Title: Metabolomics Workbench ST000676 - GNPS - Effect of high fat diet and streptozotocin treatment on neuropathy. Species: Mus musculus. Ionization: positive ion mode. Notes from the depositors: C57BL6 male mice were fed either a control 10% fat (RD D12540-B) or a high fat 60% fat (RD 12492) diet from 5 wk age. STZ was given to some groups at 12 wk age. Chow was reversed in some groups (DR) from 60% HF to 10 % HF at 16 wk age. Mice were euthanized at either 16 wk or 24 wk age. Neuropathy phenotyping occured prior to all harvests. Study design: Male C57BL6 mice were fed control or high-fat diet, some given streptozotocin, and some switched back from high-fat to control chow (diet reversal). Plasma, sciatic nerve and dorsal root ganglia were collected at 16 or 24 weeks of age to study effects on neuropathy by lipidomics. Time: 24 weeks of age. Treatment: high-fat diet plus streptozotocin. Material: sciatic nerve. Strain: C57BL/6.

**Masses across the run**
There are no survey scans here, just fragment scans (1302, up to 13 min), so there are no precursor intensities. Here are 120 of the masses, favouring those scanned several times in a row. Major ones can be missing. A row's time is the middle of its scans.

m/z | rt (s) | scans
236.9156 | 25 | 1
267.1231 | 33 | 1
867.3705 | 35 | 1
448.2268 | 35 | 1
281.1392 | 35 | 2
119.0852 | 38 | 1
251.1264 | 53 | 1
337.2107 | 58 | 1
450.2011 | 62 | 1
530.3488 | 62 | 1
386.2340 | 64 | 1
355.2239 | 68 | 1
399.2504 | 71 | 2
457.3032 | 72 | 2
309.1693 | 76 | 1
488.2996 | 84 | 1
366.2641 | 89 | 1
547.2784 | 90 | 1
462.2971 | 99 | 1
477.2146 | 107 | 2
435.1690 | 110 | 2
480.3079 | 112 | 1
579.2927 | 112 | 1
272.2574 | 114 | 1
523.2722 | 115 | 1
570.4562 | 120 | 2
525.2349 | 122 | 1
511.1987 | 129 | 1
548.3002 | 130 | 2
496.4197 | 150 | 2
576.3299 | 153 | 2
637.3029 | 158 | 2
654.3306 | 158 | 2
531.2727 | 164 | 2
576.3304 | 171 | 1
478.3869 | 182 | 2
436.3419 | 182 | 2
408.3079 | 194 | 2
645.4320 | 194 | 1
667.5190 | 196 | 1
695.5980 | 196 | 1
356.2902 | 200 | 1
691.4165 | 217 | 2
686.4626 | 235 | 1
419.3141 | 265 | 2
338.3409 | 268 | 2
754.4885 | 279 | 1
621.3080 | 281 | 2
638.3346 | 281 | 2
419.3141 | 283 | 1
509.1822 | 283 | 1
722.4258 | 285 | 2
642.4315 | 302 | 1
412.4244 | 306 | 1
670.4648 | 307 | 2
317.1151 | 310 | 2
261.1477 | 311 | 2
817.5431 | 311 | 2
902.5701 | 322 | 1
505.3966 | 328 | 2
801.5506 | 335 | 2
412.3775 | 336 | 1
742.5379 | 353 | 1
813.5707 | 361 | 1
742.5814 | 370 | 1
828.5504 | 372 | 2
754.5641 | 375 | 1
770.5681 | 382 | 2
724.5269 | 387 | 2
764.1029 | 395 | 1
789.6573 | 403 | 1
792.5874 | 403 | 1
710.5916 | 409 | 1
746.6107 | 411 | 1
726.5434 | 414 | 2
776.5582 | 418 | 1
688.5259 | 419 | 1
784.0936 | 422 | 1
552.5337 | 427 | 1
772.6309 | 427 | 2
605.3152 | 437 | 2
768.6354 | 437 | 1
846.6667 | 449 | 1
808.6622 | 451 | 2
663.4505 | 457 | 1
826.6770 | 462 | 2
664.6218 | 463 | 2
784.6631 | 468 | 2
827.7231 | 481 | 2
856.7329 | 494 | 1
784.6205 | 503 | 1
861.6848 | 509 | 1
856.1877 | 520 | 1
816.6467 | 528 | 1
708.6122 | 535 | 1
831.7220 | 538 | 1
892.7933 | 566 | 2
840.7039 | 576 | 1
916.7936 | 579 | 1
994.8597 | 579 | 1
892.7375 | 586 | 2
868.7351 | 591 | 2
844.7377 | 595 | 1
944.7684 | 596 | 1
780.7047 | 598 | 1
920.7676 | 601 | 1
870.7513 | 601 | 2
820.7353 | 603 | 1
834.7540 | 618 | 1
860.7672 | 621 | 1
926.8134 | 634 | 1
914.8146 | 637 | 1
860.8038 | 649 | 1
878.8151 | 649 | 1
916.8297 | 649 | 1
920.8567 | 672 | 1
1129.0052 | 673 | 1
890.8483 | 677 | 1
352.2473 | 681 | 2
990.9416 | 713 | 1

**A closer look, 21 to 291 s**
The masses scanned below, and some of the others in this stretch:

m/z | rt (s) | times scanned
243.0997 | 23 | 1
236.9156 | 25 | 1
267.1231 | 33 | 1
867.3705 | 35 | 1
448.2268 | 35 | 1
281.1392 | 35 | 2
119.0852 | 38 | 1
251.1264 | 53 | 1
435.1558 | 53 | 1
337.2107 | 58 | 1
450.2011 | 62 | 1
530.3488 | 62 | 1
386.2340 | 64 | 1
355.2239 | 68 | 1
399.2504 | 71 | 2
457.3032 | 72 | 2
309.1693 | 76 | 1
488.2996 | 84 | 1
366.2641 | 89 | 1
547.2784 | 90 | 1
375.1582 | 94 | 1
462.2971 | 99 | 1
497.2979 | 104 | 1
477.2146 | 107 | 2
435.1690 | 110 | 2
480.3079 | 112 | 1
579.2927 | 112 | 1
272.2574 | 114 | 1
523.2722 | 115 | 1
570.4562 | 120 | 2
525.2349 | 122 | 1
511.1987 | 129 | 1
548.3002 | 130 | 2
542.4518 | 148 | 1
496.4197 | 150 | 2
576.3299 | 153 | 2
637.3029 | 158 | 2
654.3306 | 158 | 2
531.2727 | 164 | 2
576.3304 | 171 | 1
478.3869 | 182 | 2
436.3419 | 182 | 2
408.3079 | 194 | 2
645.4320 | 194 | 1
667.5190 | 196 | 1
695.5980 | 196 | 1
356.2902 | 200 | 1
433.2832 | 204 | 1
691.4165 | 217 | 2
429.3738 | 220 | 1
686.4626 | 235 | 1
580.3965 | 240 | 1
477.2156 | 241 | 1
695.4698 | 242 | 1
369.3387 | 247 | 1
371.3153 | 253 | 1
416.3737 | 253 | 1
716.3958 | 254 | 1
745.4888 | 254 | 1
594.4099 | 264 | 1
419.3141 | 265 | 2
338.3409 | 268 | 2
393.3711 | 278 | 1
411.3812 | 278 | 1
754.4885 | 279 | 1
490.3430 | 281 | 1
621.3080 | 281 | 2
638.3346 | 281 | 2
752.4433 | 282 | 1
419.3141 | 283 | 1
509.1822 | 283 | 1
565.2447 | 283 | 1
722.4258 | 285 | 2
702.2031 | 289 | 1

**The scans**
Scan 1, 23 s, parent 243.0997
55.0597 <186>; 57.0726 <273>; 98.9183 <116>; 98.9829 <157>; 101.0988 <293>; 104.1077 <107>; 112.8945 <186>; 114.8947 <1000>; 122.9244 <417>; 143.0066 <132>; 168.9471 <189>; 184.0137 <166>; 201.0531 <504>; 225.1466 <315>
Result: Mass differences fit C3H6 to 201.0531. By mass alone: 104.1077 C5H14NO+. No confident formula. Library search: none.

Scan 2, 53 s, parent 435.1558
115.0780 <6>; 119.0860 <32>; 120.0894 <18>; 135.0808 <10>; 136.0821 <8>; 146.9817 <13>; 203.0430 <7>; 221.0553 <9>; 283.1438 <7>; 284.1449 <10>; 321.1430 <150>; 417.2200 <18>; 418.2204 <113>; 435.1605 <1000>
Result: By mass alone: 135.0808 C9H11O+, 119.0860 C9H11+. No confident formula. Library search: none.

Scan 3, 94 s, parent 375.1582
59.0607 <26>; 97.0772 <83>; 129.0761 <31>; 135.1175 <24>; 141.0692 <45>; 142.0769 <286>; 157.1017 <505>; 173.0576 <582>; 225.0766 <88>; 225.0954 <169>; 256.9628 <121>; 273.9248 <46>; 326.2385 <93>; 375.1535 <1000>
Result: By mass alone: 157.1017 C12H13+, 141.0692 C11H9+. No confident formula. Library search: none.

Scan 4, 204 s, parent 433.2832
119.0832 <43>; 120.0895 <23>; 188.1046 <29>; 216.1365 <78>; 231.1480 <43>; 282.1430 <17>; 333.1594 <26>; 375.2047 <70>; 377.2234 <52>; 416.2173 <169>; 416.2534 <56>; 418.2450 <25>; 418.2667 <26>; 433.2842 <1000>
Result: Mass differences fit C4H8 to 377.2234. Tentative composition C28H37N2O2+.

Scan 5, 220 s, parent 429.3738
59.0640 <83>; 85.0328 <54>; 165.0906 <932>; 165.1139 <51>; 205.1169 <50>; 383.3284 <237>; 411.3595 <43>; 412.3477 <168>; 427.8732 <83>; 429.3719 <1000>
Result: Assigned product ions: 411.3595 C29H47O+, 383.3284 C27H43O+, 165.0906 C10H13O2+. Tentative composition C29H49O2+.
Possible structures for C29H48O2 [M+H]+ (probability):
  Cc1c(C)c2c(c(C)c1O)CCC(C)(C=CCC(C)CCCC(C)CCCC(C)C)O2, p=26%
  C=C(C)C(CCC(C)CCCC(C)C)CCC1(C)CCc2c(C)c(O)c(C)c(C)c2O1, p=3%
  Cc1c(C)c2c(c(C)c1O)CCC(C)(CCCC(C)CCCC(C)CCC1CC1C)O2, p=3%
  not listed, p=68%

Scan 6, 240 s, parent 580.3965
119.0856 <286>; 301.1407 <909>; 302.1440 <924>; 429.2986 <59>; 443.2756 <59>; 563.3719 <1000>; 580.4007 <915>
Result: Mass differences fit NH3 to 563.3719. By mass alone: 119.0856 C9H11+. Tentative formulas, best first: C29H59NO8P+, score 0.78. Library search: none.

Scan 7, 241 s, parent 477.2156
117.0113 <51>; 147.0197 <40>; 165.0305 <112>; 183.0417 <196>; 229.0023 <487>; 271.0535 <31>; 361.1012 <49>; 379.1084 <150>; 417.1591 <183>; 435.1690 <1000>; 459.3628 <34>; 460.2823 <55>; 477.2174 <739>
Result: Mass differences fit C3H6 to 435.1690. Tentative composition C22H39O7P2+.

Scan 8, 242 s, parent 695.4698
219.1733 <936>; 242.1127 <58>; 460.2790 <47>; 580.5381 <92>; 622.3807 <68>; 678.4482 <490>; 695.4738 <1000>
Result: Mass differences fit NH3 to 678.4482. Tentative composition C40H63N4O6+.

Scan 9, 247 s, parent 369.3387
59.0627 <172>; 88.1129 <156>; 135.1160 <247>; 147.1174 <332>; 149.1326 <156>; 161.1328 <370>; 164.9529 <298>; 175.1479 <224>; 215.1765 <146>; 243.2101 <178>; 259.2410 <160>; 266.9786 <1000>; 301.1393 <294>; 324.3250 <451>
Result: By mass alone: 161.1328 C12H17+, 149.1326 C11H17+, 147.1174 C11H15+, 135.1160 C10H15+, 88.1129 C5H14N+. No confident formula. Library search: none.

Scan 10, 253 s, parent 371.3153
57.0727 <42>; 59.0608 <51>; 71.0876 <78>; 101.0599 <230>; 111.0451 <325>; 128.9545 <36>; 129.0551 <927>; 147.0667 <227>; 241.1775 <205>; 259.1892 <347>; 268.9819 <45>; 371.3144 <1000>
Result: Ion formula C22H43O4+; adduct and structure open. This scan alone may not settle the call.

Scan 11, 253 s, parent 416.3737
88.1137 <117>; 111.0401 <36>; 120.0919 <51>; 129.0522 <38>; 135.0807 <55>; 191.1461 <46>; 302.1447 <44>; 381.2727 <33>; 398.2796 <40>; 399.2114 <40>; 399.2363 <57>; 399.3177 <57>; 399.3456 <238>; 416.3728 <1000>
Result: Tentative composition C24H50NO4+.

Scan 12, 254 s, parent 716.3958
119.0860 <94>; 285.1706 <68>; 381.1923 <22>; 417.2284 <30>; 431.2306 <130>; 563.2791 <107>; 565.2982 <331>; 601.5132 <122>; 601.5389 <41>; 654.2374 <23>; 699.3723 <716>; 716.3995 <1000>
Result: Mass differences fit NH3 to 699.3723. By mass alone: 119.0860 C9H11+. Tentative formulas, best first: C34H58N3O13+, score 0.19; C37H59NNaO11+, score 0.13. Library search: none.

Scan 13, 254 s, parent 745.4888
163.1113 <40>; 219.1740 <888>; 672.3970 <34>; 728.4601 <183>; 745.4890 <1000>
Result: [M+NH4]+ of C44H61N3O6; best candidate, uncertain: CC(C)(C)c1cc(Cn2c(=O)n(Cc3cc(C(C)(C)C)c(O)c(C(C)(C)C)c3)c(=O)n(Cc3cc(C(C)(C)C)c(O)c(C(C)(C)C)c3)c2=O)ccc1O.
Possible structures for C44H61N3O6 [M+NH4]+ (probability):
  CC(C)(C)c1cc(Cn2c(=O)n(Cc3cc(C(C)(C)C)c(O)c(C(C)(C)C)c3)c(=O)n(Cc3cc(C(C)(C)C)c(O)c(C(C)(C)C)c3)c2=O)ccc1O, p=67%
  not listed, p=33%

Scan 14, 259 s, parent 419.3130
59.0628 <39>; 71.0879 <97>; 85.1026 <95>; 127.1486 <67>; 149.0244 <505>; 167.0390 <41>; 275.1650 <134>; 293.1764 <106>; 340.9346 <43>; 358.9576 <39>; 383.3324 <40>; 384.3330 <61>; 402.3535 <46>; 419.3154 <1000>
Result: Ion C26H43O4+, likely [M+H]+ of C26H42O4; structure open. This scan alone may not settle the call.
Possible structures for C26H42O4 [M+H]+ (probability):
  Diisononyl phthalate, CC(C)CCCCCCOC(=O)c1ccccc1C(=O)OCCCCCCC(C)C, p=12%
  2-(15-methylheptadecoxycarbonyl)benzoic acid, CCC(C)CCCCCCCCCCCCCCOC(=O)c1ccccc1C(=O)O, p=11%
  2-(16-methylheptadecoxycarbonyl)benzoic acid, CC(C)CCCCCCCCCCCCCCCOC(=O)c1ccccc1C(=O)O, p=8%
  bis(4,5-dimethylheptyl) benzene-1,2-dicarboxylate, CCC(C)C(C)CCCOC(=O)c1ccccc1C(=O)OCCCC(C)C(C)CC, p=6%
  CCCCCCCCCCCCOC(=O)c1ccccc1C(=O)OC(C)C(C)(C)C, p=4%
  not listed, p=59%

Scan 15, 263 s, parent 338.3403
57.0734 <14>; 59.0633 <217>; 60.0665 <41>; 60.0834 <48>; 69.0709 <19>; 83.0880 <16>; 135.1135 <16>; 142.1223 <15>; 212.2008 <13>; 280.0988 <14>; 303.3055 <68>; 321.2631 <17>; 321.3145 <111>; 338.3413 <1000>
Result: Mass differences fit NH3 to 321.3145, H2O + NH3 to 303.3055. Assigned product ions: 321.3145 C22H41O+, 303.3055 C22H39+, 69.0709 C5H9+. Ion formula C22H44NO+; adduct and structure open.

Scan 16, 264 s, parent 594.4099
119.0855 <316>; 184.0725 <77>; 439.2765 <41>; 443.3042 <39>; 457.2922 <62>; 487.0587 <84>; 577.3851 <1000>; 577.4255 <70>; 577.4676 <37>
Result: Mass differences fit NH3 to 577.3851. By mass alone: 119.0855 C9H11+. Tentative formulas, best first: C32H56N3O7+, score 0.85. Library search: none.

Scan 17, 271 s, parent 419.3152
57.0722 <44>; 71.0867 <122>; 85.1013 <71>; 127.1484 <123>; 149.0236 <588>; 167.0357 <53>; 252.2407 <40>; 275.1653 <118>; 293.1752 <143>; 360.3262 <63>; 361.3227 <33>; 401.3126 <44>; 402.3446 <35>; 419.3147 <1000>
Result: Ion C26H43O4+, likely [M+H]+ of C26H42O4; structure open. Class: Benzene and substituted derivatives. This scan alone may not settle the call.
Possible structures for C26H42O4 [M+H]+ (probability):
  Diisononyl phthalate, CC(C)CCCCCCOC(=O)c1ccccc1C(=O)OCCCCCCC(C)C, p=25%
  Bis(3,5,5-trimethylhexyl) phthalate, CC(CCOC(=O)c1ccccc1C(=O)OCCC(C)CC(C)(C)C)CC(C)(C)C, p=4%
  bis(4,5-dimethylheptyl) benzene-1,2-dicarboxylate, CCC(C)C(C)CCCOC(=O)c1ccccc1C(=O)OCCCC(C)C(C)CC, p=4%
  not listed, p=67%

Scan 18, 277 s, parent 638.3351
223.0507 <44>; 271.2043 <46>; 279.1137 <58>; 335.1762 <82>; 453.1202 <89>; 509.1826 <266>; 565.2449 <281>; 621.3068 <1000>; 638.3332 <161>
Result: Tentative composition C33H54NO7P2+.
Possible structures for C33H50O7P2 [M+NH4]+ (probability):
  CC(C)(C)c1ccc(OP2OCC3(CO2)COP(=O)(Oc2ccc(C(C)(C)C)cc2C(C)(C)C)OC3)c(C(C)(C)C)c1, p=39%
  not listed, p=61%

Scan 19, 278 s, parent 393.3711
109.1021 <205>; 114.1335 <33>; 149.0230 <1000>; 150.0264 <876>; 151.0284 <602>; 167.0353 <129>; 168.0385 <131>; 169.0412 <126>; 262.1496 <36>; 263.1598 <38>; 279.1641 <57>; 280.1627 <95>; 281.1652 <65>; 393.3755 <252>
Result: Tentative composition C26H49O2+. Another ion of the same compound would help confirm this. Some main peaks are unassigned, so the spectrum may be mixed.

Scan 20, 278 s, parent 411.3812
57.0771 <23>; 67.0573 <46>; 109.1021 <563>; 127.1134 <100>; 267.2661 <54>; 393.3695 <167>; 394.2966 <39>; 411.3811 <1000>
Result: Tentative composition C26H51O3+. This scan alone may not settle the call.

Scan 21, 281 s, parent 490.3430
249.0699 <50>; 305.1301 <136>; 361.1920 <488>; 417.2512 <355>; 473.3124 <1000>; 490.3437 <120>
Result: Tentative composition C29H49NO3P+. This scan alone may not settle the call.

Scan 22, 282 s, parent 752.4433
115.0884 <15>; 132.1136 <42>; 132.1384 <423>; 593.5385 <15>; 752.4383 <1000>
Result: By mass alone: 132.1384 C7H18NO+, 132.1136 C5H14N3O+. No confident formula. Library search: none.

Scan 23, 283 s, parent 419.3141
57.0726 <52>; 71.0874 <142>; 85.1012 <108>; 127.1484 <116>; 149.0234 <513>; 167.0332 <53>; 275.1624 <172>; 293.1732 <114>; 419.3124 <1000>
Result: Assigned product ions: 293.1732 C17H25O4+, 275.1624 C17H23O3+, 167.0332 C8H7O4+, 149.0234 C8H5O3+, 127.1484 C9H19+, 85.1012 C6H13+. [M+H]+ of C26H42O4; probably Diisononyl phthalate, CC(C)CCCCCCOC(=O)c1ccccc1C(=O)OCCCCCCC(C)C or a near isomer.

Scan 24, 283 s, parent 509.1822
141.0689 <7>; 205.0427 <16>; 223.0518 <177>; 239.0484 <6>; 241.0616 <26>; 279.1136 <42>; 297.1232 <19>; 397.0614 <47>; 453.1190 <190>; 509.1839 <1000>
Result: Likely metal adduct ion.

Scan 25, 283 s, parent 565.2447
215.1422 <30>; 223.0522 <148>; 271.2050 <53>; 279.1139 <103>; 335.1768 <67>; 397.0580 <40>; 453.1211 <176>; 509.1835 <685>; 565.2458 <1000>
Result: Mass differences fit C4H8 to 509.1835. Tentative composition C29H43O7P2+.

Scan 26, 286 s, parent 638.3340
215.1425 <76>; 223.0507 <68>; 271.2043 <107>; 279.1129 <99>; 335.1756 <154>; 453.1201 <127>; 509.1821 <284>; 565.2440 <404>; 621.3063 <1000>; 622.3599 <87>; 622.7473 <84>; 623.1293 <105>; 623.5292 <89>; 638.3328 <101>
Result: Mass differences fit NH3 to 621.3063. Assigned product ions: 621.3063 C33H51O7P2+, 509.1821 C25H35O7P2+. Tentative composition C33H54NO7P2+.
Possible structures for C33H50O7P2 [M+NH4]+ (probability):
  CC(C)(C)c1ccc(OP2OCC3(CO2)COP(=O)(Oc2ccc(C(C)(C)C)cc2C(C)(C)C)OC3)c(C(C)(C)C)c1, p=39%
  not listed, p=61%

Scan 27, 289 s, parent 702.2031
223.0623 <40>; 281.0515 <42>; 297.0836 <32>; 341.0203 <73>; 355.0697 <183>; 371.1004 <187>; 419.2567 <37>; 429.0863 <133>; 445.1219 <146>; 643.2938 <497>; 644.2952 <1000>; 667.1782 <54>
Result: Likely siloxane background ion.

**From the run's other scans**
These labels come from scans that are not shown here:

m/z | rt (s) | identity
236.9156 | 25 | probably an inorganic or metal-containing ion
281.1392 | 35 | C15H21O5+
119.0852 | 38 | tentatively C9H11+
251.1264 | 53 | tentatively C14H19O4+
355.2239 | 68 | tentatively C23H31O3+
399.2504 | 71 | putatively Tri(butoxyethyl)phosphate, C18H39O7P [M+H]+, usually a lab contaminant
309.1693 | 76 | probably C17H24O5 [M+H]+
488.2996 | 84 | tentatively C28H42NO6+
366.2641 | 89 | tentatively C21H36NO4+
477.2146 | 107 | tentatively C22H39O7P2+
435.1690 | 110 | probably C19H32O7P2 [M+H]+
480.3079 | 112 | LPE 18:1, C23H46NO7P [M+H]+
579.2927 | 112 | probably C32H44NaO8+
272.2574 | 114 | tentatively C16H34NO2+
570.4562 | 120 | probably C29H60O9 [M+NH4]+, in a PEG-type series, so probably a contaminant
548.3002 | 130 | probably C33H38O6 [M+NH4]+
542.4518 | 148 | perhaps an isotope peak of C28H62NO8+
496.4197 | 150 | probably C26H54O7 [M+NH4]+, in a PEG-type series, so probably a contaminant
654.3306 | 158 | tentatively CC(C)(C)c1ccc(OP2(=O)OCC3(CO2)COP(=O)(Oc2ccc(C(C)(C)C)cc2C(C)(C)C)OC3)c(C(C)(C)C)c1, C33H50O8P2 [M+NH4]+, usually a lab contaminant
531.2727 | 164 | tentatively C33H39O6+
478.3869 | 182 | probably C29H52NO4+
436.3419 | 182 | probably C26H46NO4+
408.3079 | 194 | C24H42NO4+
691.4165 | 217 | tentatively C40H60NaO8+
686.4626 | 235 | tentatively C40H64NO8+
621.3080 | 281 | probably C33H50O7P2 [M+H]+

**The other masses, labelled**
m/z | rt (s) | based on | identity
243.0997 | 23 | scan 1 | unlabelled
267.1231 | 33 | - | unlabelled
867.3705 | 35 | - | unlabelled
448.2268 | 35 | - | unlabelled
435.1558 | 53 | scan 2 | unlabelled
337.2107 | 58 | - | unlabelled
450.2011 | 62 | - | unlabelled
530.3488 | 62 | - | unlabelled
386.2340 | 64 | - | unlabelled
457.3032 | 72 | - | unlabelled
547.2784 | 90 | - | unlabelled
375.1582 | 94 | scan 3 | unlabelled
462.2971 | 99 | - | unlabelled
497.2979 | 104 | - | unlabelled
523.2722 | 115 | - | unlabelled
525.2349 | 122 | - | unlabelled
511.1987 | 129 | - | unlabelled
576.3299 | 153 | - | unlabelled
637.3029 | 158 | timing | probably [M+H]+ of the molecule that gives 654.3306 (C33H50O8P2), usually a lab contaminant
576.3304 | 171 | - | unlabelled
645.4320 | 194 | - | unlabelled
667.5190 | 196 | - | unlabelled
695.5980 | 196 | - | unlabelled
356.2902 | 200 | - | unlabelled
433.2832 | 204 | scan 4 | tentatively C28H37N2O2+
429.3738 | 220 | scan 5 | tentatively C29H49O2+
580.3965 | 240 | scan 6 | unlabelled
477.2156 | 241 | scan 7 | tentatively C22H39O7P2+
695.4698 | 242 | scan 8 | tentatively C40H63N4O6+
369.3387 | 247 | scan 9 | unlabelled
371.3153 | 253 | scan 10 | probably C22H43O4+
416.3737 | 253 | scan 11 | tentatively C24H50NO4+
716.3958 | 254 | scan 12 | unlabelled
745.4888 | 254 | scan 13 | tentatively CC(C)(C)c1cc(Cn2c(=O)n(Cc3cc(C(C)(C)C)c(O)c(C(C)(C)C)c3)c(=O)n(Cc3cc(C(C)(C)C)c(O)c(C(C)(C)C)c3)c2=O)ccc1O, C44H61N3O6 [M+NH4]+, usually a lab contaminant
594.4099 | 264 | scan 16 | unlabelled
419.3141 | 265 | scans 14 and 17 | probably C26H42O4 [M+H]+
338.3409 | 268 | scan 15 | probably C22H44NO+
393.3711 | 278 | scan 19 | tentatively C26H49O2+ (the spectrum may be mixed)
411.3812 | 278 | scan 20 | tentatively C26H51O3+
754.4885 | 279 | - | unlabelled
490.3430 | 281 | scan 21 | tentatively C29H49NO3P+
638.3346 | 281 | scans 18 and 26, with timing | probably [M+NH4]+ of the molecule that gives 621.3080 (C33H50O7P2)
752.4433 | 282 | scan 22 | unlabelled
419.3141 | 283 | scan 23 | likely Diisononyl phthalate or an isomer, C26H42O4 [M+H]+, usually a lab contaminant
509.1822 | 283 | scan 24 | probably a metal adduct ion
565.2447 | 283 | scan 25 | tentatively C29H43O7P2+
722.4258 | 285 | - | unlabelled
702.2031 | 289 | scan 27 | probably a siloxane background ion

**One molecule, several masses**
- At 158 s, 2 masses probably come from one molecule, tentatively CC(C)(C)c1ccc(OP2(=O)OCC3(CO2)COP(=O)(Oc2ccc(C(C)(C)C)cc2C(C)(C)C)OC3)c(C(C)(C)C)c1 (C33H50O8P2), usually a lab contaminant: 654.3306 [M+NH4]+ and 637.3029 [M+H]+.
- At 281 s, 2 masses probably come from one molecule, C33H50O7P2: 621.3080 [M+H]+ and 638.3346 [M+NH4]+.